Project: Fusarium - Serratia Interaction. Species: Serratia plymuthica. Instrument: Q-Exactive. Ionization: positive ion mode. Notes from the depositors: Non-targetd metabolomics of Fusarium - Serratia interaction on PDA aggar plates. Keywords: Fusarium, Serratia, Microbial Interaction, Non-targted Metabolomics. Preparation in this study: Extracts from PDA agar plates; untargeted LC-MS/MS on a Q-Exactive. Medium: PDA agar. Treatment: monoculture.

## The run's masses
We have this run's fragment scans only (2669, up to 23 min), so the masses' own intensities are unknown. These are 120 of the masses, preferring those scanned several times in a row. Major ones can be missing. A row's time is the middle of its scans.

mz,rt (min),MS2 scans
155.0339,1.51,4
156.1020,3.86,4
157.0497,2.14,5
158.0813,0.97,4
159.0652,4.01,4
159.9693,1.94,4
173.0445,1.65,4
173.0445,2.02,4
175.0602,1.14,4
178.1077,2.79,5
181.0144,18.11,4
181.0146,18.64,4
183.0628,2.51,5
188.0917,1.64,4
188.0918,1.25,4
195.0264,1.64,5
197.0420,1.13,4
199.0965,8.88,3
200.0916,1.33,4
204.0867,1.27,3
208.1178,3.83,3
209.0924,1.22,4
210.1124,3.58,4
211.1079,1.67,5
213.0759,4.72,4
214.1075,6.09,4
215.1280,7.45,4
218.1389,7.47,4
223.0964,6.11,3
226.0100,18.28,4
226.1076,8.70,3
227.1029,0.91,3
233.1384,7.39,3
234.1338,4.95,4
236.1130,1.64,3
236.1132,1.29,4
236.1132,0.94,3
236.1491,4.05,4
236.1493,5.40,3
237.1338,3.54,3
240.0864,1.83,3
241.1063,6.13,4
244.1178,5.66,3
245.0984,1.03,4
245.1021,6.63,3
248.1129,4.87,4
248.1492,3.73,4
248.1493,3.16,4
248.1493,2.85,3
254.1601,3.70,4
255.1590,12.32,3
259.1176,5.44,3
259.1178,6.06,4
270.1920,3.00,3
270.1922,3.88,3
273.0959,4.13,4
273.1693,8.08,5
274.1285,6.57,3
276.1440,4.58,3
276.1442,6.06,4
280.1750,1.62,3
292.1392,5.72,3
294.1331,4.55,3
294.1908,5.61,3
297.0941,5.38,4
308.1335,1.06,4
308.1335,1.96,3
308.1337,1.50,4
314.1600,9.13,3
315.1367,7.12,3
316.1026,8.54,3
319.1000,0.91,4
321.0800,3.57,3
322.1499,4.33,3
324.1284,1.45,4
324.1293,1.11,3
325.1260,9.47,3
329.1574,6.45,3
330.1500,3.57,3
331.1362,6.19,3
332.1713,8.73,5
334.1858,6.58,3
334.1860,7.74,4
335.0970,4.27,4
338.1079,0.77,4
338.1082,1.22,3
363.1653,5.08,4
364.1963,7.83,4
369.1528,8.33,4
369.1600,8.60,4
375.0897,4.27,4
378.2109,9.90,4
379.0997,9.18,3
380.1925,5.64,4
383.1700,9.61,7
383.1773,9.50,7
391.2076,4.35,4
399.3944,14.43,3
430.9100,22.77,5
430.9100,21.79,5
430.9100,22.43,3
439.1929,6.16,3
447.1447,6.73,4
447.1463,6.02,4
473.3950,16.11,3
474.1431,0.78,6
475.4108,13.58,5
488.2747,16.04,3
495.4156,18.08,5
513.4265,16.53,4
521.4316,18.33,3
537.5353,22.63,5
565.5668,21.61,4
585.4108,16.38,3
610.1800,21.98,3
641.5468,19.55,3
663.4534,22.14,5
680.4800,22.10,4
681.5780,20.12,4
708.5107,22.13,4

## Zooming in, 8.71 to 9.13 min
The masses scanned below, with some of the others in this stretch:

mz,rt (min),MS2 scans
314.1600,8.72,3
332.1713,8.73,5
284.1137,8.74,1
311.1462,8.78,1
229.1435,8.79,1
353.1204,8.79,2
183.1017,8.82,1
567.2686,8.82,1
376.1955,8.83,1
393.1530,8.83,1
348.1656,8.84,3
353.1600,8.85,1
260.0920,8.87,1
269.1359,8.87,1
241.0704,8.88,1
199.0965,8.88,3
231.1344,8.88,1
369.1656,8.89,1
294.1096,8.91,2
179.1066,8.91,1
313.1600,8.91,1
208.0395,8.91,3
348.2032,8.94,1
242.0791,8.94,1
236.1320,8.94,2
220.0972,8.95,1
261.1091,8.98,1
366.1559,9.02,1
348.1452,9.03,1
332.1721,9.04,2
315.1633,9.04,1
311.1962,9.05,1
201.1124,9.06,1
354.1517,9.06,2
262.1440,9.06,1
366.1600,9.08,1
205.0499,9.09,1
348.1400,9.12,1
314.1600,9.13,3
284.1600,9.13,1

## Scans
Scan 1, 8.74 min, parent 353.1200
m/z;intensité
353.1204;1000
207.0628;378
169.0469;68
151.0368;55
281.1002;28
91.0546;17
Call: Ion C15H22NaO8+, likely [M+Na]+ of C15H22O8; structure open. Confidence 0.98.
Peak formulas, by exact mass: 353.1204 C15H22NaO8+ (precursor) | 281.1002 C12H18NaO6+ | 207.0628 C9H12NaO4+ | 169.0469 C6H10NaO4+ | 151.0368 C6H8NaO3+ | 91.0546 C7H7+

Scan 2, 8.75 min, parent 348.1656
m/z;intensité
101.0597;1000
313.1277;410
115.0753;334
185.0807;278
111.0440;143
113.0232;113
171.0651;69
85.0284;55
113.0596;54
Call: Elutes with scan 1, and the two masses fit one molecule, C15H22O8, as [M+Na]+ there and [M+NH4]+ here. So this ion is probably C15H26NO8+.
Peak formulas, by exact mass: 313.1277 C15H21O7+ | 185.0807 C9H13O4+ | 171.0651 C8H11O4+ | 115.0753 C6H11O2+ | 113.0596 C6H9O2+ | 113.0232 C5H5O3+ | 111.0440 C6H7O2+ | 101.0597 C5H9O2+ | 85.0284 C4H5O2+

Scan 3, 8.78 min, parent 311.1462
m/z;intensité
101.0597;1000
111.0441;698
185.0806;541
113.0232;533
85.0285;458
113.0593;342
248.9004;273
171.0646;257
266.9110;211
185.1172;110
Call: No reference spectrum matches. No confident formula. Fragments with one fitting formula: 113.0232 C5H5O3+, 111.0441 C6H7O2+, 101.0597 C5H9O2+, 85.0285 C4H5O2+.

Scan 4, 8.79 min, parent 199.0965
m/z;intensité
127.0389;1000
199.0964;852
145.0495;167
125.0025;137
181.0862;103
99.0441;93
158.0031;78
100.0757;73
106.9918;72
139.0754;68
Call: Ion C10H15O4+, likely [M+H]+ of C10H14O4; structure open. Confidence 0.75.
Peak formulas, by exact mass: 199.0964 C10H15O4+ (precursor) | 181.0862 C10H13O3+ | 145.0495 C6H9O4+ | 139.0754 C8H11O2+ | 127.0389 C6H7O3+ | 99.0441 C5H7O2+

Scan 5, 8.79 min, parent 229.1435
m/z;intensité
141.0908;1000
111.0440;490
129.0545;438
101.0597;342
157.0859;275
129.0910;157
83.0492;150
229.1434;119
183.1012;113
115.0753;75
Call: The ion is C12H21O4+. Confidence 1.00.
Peak formulas, by exact mass: 229.1434 C12H21O4+ (precursor) | 183.1012 C10H15O3+ | 157.0859 C8H13O3+ | 141.0908 C8H13O2+ | 129.0910 C7H13O2+ | 129.0545 C6H9O3+ | 115.0753 C6H11O2+ | 111.0440 C6H7O2+ | 101.0597 C5H9O2+ | 83.0492 C5H7O+

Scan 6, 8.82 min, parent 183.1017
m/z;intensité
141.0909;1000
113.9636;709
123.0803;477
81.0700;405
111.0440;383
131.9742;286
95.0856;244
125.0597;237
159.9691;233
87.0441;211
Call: The ion is C10H15O3+. Confidence 0.98.
Peak formulas, by exact mass: 141.0909 C8H13O2+ | 125.0597 C7H9O2+ | 123.0803 C8H11O+ | 111.0440 C6H7O2+ | 95.0856 C7H11+ | 87.0441 C4H7O2+ | 81.0700 C6H9+

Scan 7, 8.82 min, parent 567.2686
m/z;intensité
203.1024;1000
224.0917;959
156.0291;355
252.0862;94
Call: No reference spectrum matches. Ranked ion formulas (unconfirmed): C29H40N2NaO8+, score 0.12.

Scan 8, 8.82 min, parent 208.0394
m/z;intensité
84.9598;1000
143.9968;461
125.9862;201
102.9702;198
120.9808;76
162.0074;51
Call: Reads as calcium adduct ion (CaC7H10N3O2+). Confidence 0.80.

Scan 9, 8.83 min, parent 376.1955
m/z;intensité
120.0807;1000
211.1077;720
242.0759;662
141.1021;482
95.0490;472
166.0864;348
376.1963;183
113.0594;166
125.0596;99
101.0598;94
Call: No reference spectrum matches. No confident formula. Fragments with one fitting formula: 120.0807 C8H10N+, 101.0598 C5H9O2+.

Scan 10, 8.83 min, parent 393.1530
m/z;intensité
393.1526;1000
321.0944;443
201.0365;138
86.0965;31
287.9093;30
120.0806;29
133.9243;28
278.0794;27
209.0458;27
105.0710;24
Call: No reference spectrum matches. No confident formula. Fragments with one fitting formula: 120.0806 C8H10N+, 86.0965 C5H12N+.

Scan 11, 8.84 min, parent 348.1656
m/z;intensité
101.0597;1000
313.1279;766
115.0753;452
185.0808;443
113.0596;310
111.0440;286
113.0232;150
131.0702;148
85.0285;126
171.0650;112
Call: Appears at about the same time as scan 1, and together they fit one molecule, C15H22O8, as [M+Na]+ there and [M+NH4]+ here. The ion is then C15H26NO8+.
Peak formulas, by exact mass: 313.1279 C15H21O7+ | 185.0808 C9H13O4+ | 171.0650 C8H11O4+ | 131.0702 C6H11O3+ | 115.0753 C6H11O2+ | 113.0596 C6H9O2+ | 113.0232 C5H5O3+ | 111.0440 C6H7O2+ | 101.0597 C5H9O2+ | 85.0285 C4H5O2+

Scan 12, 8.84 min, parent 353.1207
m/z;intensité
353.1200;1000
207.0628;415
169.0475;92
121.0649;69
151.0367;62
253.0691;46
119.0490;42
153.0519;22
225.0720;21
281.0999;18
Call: Ion C15H22NaO8+, likely [M+Na]+ of C15H22O8; structure open. Confidence 0.96.
Peak formulas, by exact mass: 353.1200 C15H22NaO8+ (precursor) | 281.0999 C12H18NaO6+ | 253.0691 C10H14NaO6+ | 207.0628 C9H12NaO4+ | 169.0475 C6H10NaO4+ | 153.0519 C6H10NaO3+ | 151.0367 C6H8NaO3+ | 121.0649 C8H9O+ | 119.0490 C8H7O+

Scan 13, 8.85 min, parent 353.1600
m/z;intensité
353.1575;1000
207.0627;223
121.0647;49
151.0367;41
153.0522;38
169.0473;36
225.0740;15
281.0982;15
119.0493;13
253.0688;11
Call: Best ion formula, uncertain: C16H26NaO7+. Confidence 0.63.
Peak formulas, by exact mass: 353.1575 C16H26NaO7+ (precursor) | 281.0982 C12H18NaO6+ | 253.0688 C10H14NaO6+ | 225.0740 C9H14NaO5+ | 207.0627 C9H12NaO4+ | 169.0473 C6H10NaO4+ | 153.0522 C6H10NaO3+ | 151.0367 C6H8NaO3+ | 121.0647 C8H9O+ | 119.0493 C8H7O+

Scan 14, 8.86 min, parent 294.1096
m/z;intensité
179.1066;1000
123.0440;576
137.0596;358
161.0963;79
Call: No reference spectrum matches. Ranked ion formulas (unconfirmed): C11H21NO6P+, score 0.67; C13H16N3O5+, score 0.10. The first would be C11H20NO6P as [M+H]+. If C11H21NO6P+: assigned product ions: 161.0963 C11H13O+, 137.0596 C8H9O2+, 123.0440 C7H7O2+.

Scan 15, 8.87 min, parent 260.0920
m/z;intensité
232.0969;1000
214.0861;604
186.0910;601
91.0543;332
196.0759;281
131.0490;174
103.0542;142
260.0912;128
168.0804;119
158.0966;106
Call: Ion C14H14NO4+, likely [M+H]+ of C14H13NO4; structure open. Confidence 0.76.
Peak formulas, by exact mass: 260.0912 C14H14NO4+ (precursor) | 232.0969 C13H14NO3+ | 214.0861 C13H12NO2+ | 196.0759 C13H10NO+ | 186.0910 C12H12NO+ | 168.0804 C12H10N+ | 158.0966 C11H12N+ | 131.0490 C9H7O+ | 103.0542 C8H7+ | 91.0543 C7H7+

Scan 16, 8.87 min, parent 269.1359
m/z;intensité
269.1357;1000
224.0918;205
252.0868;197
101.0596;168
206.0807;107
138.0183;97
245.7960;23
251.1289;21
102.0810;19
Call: The ion is C12H22NaO5+. Another ion of the same compound would help confirm this.

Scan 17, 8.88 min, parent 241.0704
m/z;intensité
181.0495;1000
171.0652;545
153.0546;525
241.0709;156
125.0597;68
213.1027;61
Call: Ion C11H13O6+, likely [M+H]+ of C11H12O6; structure open. Confidence 0.73.
Peak formulas, by exact mass: 241.0709 C11H13O6+ (precursor) | 181.0495 C9H9O4+ | 171.0652 C8H11O4+ | 153.0546 C8H9O3+ | 125.0597 C7H9O2+

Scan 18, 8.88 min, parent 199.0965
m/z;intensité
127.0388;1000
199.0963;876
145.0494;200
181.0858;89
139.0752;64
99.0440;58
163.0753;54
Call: Ion C10H15O4+, likely [M+H]+ of C10H14O4; structure open. Confidence 0.74.
Peak formulas, by exact mass: 199.0963 C10H15O4+ (precursor) | 181.0858 C10H13O3+ | 163.0753 C10H11O2+ | 145.0494 C6H9O4+ | 139.0752 C8H11O2+ | 127.0388 C6H7O3+ | 99.0440 C5H7O2+

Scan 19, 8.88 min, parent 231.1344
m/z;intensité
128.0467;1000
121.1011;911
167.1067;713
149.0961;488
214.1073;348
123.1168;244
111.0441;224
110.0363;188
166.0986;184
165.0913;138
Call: Ion C10H19N2O4+, likely [M+NH4]+ of C10H15NO4; structure open. Confidence 0.95.
Peak formulas, by exact mass: 214.1073 C10H16NO4+ | 123.1168 C9H15+ | 121.1011 C9H13+ | 111.0441 C6H7O2+ | 110.0363 C6H6O2+•

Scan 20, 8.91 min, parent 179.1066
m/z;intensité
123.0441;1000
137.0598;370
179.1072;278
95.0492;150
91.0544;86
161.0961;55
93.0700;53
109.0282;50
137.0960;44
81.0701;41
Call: The ion is C11H15O2+. Confidence 1.00.
Peak formulas, by exact mass: 179.1072 C11H15O2+ (precursor) | 161.0961 C11H13O+ | 137.0960 C9H13O+ | 137.0598 C8H9O2+ | 123.0441 C7H7O2+ | 109.0282 C6H5O2+ | 95.0492 C6H7O+ | 93.0700 C7H9+ | 91.0544 C7H7+ | 81.0701 C6H9+

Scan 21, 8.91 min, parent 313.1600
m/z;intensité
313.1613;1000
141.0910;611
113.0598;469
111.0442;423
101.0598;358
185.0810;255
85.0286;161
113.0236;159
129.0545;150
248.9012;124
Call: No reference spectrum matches. No confident formula. Fragments with one fitting formula: 141.0910 C8H13O2+, 113.0598 C6H9O2+, 113.0236 C5H5O3+, 111.0442 C6H7O2+, 101.0598 C5H9O2+, 85.0286 C4H5O2+.

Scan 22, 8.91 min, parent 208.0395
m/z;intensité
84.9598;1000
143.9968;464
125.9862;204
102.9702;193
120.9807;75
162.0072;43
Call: Reads as calcium adduct ion (CaC7H10N3O2+). Confidence 0.80.

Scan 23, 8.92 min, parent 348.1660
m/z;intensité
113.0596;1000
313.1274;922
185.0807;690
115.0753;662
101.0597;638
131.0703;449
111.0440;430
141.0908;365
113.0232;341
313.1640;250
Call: Appears at about the same time as scan 1, and the two masses fit one molecule, C15H22O8, as [M+Na]+ there and [M+NH4]+ here. The ion is then C15H26NO8+.
Peak formulas, by exact mass: 313.1274 C15H21O7+ | 185.0807 C9H13O4+ | 141.0908 C8H13O2+ | 131.0703 C6H11O3+ | 115.0753 C6H11O2+ | 113.0596 C6H9O2+ | 113.0232 C5H5O3+ | 111.0440 C6H7O2+ | 101.0597 C5H9O2+

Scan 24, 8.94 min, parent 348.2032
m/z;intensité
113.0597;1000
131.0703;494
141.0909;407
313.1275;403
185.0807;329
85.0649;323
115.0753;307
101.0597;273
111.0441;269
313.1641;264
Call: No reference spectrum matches. Ranked ion formulas (unconfirmed): C16H30NO7+, score 0.16. Fragments with one fitting formula: 131.0703 C6H11O3+, 115.0753 C6H11O2+, 111.0441 C6H7O2+, 101.0597 C5H9O2+, 85.0649 C5H9O+.

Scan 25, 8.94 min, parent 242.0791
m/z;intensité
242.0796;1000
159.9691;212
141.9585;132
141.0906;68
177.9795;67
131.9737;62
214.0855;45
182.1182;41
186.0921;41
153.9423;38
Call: The ion is C12H13NNaO3+. Another ion of the same compound would help confirm this.

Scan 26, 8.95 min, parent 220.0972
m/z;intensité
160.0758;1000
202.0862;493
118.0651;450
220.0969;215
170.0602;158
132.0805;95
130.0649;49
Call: The ion is C12H14NO3+. Confidence 1.00.
Peak formulas, by exact mass: 220.0969 C12H14NO3+ (precursor) | 202.0862 C12H12NO2+ | 170.0602 C11H8NO+ | 160.0758 C10H10NO+ | 132.0805 C9H10N+ | 130.0649 C9H8N+ | 118.0651 C8H8N+

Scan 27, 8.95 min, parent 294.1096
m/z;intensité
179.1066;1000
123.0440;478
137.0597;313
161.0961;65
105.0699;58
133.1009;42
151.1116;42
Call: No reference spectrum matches. Ranked ion formulas (unconfirmed): C11H21NO6P+, score 0.67; C13H16N3O5+, score 0.10. The first would be C11H20NO6P as [M+H]+. If C11H21NO6P+: peaks explained: 161.0961 C11H13O+, 151.1116 C10H15O+, 137.0597 C8H9O2+, 133.1009 C10H13+, 123.0440 C7H7O2+, 105.0699 C8H9+.

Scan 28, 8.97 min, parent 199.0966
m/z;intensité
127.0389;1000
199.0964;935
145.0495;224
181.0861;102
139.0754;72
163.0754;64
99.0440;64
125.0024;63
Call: Ion C10H15O4+, likely [M+H]+ of C10H14O4; structure open. Confidence 0.75.
Peak formulas, by exact mass: 199.0964 C10H15O4+ (precursor) | 181.0861 C10H13O3+ | 163.0754 C10H11O2+ | 145.0495 C6H9O4+ | 139.0754 C8H11O2+ | 127.0389 C6H7O3+ | 99.0440 C5H7O2+

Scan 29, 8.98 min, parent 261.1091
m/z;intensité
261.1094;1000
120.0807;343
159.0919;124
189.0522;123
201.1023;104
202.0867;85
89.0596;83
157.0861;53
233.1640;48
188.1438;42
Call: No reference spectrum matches. No confident formula. Fragments with one fitting formula: 157.0861 C8H13O3+, 120.0807 C8H10N+, 89.0596 C4H9O2+.

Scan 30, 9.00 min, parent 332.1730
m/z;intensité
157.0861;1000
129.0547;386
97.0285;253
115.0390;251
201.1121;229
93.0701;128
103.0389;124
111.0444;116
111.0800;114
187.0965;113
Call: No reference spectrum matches. Ranked ion formulas (unconfirmed): C14H27N3O4P+, score 0.10. Fragments with one fitting formula: 157.0861 C8H13O3+, 129.0547 C6H9O3+, 115.0390 C5H7O3+, 111.0444 C6H7O2+, 103.0389 C4H7O3+, 97.0285 C5H5O2+, 93.0701 C7H9+.

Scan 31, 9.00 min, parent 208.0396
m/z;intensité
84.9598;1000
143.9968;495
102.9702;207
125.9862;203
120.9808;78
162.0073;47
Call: Reads as calcium adduct ion (CaC7H10N3O2+). Confidence 0.80.

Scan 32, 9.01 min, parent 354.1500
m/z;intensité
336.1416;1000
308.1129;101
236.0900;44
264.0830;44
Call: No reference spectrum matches. Ranked ion formulas (unconfirmed): C12H24N3O9+, score 0.32.

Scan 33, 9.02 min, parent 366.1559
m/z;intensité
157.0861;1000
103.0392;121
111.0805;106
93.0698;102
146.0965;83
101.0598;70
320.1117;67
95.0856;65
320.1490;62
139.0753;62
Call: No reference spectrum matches. Ranked ion formulas (unconfirmed): C18H24NO7+, score 0.65. The first would be C18H23NO7 as [M+H]+. If C18H24NO7+: fragments: 320.1490 C17H22NO5+, 320.1117 C16H18NO6+, 157.0861 C8H13O3+, 146.0965 C10H12N+, 139.0753 C8H11O2+, 111.0805 C7H11O+, 103.0392 C4H7O3+, 101.0598 C5H9O2+, 95.0856 C7H11+, 93.0698 C7H9+.

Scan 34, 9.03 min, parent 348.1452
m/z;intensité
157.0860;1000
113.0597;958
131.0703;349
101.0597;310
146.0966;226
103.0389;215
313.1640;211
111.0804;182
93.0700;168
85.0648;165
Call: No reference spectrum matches. Ranked ion formulas (unconfirmed): C18H22NO6+, score 0.39. Fragments with one fitting formula: 157.0860 C8H13O3+, 146.0966 C10H12N+, 131.0703 C6H11O3+, 111.0804 C7H11O+, 103.0389 C4H7O3+, 101.0597 C5H9O2+, 93.0700 C7H9+, 85.0648 C5H9O+.

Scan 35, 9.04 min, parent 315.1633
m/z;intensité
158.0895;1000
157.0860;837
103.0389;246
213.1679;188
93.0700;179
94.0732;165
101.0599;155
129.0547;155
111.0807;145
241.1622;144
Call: The ion is C15H24NO6+. What was isolated is the M+1 isotope of that ion. Confidence 0.92.

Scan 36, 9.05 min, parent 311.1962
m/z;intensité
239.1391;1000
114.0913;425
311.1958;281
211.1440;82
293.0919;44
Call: Best ion formula, uncertain: C16H27N2O4+. Confidence 0.58.
Peak formulas, by exact mass: 311.1958 C16H27N2O4+ (precursor) | 239.1391 C12H19N2O3+ | 211.1440 C11H19N2O2+ | 114.0913 C6H12NO+

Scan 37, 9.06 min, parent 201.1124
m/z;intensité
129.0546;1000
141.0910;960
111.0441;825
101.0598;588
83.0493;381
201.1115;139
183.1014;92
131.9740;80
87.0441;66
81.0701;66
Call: The ion is C10H17O4+. Confidence 0.99.
Peak formulas, by exact mass: 201.1115 C10H17O4+ (precursor) | 183.1014 C10H15O3+ | 141.0910 C8H13O2+ | 129.0546 C6H9O3+ | 111.0441 C6H7O2+ | 101.0598 C5H9O2+ | 87.0441 C4H7O2+ | 83.0493 C5H7O+ | 81.0701 C6H9+

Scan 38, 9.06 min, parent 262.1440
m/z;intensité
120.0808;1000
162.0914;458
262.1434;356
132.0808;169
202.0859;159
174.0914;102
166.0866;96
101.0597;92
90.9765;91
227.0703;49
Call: Ion C15H20NO3+, likely [M+H]+ of C15H19NO3; structure open. Confidence 0.90. Class: Carboxylic acids and derivatives.
Peak formulas, by exact mass: 262.1434 C15H20NO3+ (precursor) | 202.0859 C12H12NO2+ | 174.0914 C11H12NO+ | 166.0866 C9H12NO2+ | 162.0914 C10H12NO+ | 132.0808 C9H10N+ | 120.0808 C8H10N+ | 101.0597 C5H9O2+

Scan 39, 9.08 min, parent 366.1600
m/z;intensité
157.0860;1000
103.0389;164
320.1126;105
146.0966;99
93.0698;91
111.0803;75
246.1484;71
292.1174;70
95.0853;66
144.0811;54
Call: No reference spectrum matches. No confident formula. Fragments with one fitting formula: 157.0860 C8H13O3+, 146.0966 C10H12N+, 144.0811 C10H10N+, 103.0389 C4H7O3+, 95.0853 C7H11+, 93.0698 C7H9+.

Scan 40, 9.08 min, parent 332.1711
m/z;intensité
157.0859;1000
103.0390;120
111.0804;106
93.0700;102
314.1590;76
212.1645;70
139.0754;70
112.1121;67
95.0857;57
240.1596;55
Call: The ion is C15H26NO7+. Confidence 1.00.
Peak formulas, by exact mass: 314.1590 C15H24NO6+ | 240.1596 C13H22NO3+ | 212.1645 C12H22NO2+ | 157.0859 C8H13O3+ | 139.0754 C8H11O2+ | 112.1121 C7H14N+ | 111.0804 C7H11O+ | 103.0390 C4H7O3+ | 95.0857 C7H11+ | 93.0700 C7H9+

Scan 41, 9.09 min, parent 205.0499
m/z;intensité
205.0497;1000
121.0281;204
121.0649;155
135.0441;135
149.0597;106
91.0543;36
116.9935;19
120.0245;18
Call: Ion C11H9O4+, likely [M+H]+ of C11H8O4; structure open. Confidence 0.73.
Chance of each structure for C11H8O4 [M+H]+: 3-hydroxy-2-(4-hydroxyphenyl)pyran-4-one, O=c1ccoc(-c2ccc(O)cc2)c1O: 5% | 6-[(E)-2-(furan-2-yl)ethenyl]-4-hydroxypyran-2-one, O=c1cc(O)cc(C=Cc2ccco2)o1: 5% | not listed: 90%
Peak formulas, by exact mass: 205.0497 C11H9O4+ (precursor) | 149.0597 C9H9O2+ | 135.0441 C8H7O2+ | 121.0649 C8H9O+ | 121.0281 C7H5O2+ | 91.0543 C7H7+

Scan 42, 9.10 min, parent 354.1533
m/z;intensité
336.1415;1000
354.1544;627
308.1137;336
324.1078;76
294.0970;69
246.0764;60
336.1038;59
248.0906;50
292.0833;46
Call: Ion C15H25NNaO7+, likely [M+Na]+ of C15H25NO7; structure open. Another ion of the same compound would help confirm this. Confidence 0.87.
Peak formulas, by exact mass: 354.1544 C15H25NNaO7+ (precursor) | 336.1415 C15H23NNaO6+

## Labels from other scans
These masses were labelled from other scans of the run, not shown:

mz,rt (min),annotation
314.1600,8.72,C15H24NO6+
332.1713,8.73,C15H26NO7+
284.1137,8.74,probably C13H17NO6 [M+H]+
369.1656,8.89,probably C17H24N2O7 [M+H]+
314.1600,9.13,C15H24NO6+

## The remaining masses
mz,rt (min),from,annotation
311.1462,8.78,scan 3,unknown
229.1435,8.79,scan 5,C12H21O4+
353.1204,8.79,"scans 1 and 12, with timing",probably [M+Na]+ of the molecule that gives 348.1656 (C15H22O8)
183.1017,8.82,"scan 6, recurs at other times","C10H15O3+ (perhaps background, or a peak's tail)"
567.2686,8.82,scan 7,unknown
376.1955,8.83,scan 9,unknown
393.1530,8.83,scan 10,unknown
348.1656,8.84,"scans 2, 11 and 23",probably C15H22O8 [M+NH4]+
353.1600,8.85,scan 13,tentatively C16H26NaO7+
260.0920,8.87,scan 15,probably C14H13NO4 [M+H]+
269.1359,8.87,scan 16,probably C12H22NaO5+
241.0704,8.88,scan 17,probably C11H12O6 [M+H]+
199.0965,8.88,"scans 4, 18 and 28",probably C10H14O4 [M+H]+
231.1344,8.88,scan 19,probably C10H15NO4 [M+NH4]+
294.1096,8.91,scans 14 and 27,unknown
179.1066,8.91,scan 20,C11H15O2+
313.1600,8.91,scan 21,unknown
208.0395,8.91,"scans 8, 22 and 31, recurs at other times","probably a calcium adduct ion (perhaps background, or a peak's tail)"
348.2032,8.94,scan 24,unknown
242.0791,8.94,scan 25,probably C12H13NNaO3+
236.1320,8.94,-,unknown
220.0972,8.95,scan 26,C12H14NO3+
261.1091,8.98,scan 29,unknown
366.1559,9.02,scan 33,unknown
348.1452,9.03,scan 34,unknown
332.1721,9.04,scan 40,C15H26NO7+
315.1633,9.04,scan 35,perhaps an isotope peak of C15H24NO6+
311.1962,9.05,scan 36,tentatively C16H27N2O4+
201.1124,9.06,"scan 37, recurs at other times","C10H17O4+ (perhaps background, or a peak's tail)"
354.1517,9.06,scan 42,probably C15H25NO7 [M+Na]+
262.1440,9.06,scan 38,probably C15H19NO3 [M+H]+
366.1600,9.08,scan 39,unknown
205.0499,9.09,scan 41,probably C11H8O4 [M+H]+
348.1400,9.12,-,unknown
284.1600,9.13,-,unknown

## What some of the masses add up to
- At 8.84 min, 2 masses probably come from one molecule, C15H22O8: 348.1656 [M+NH4]+ and 353.1204 [M+Na]+.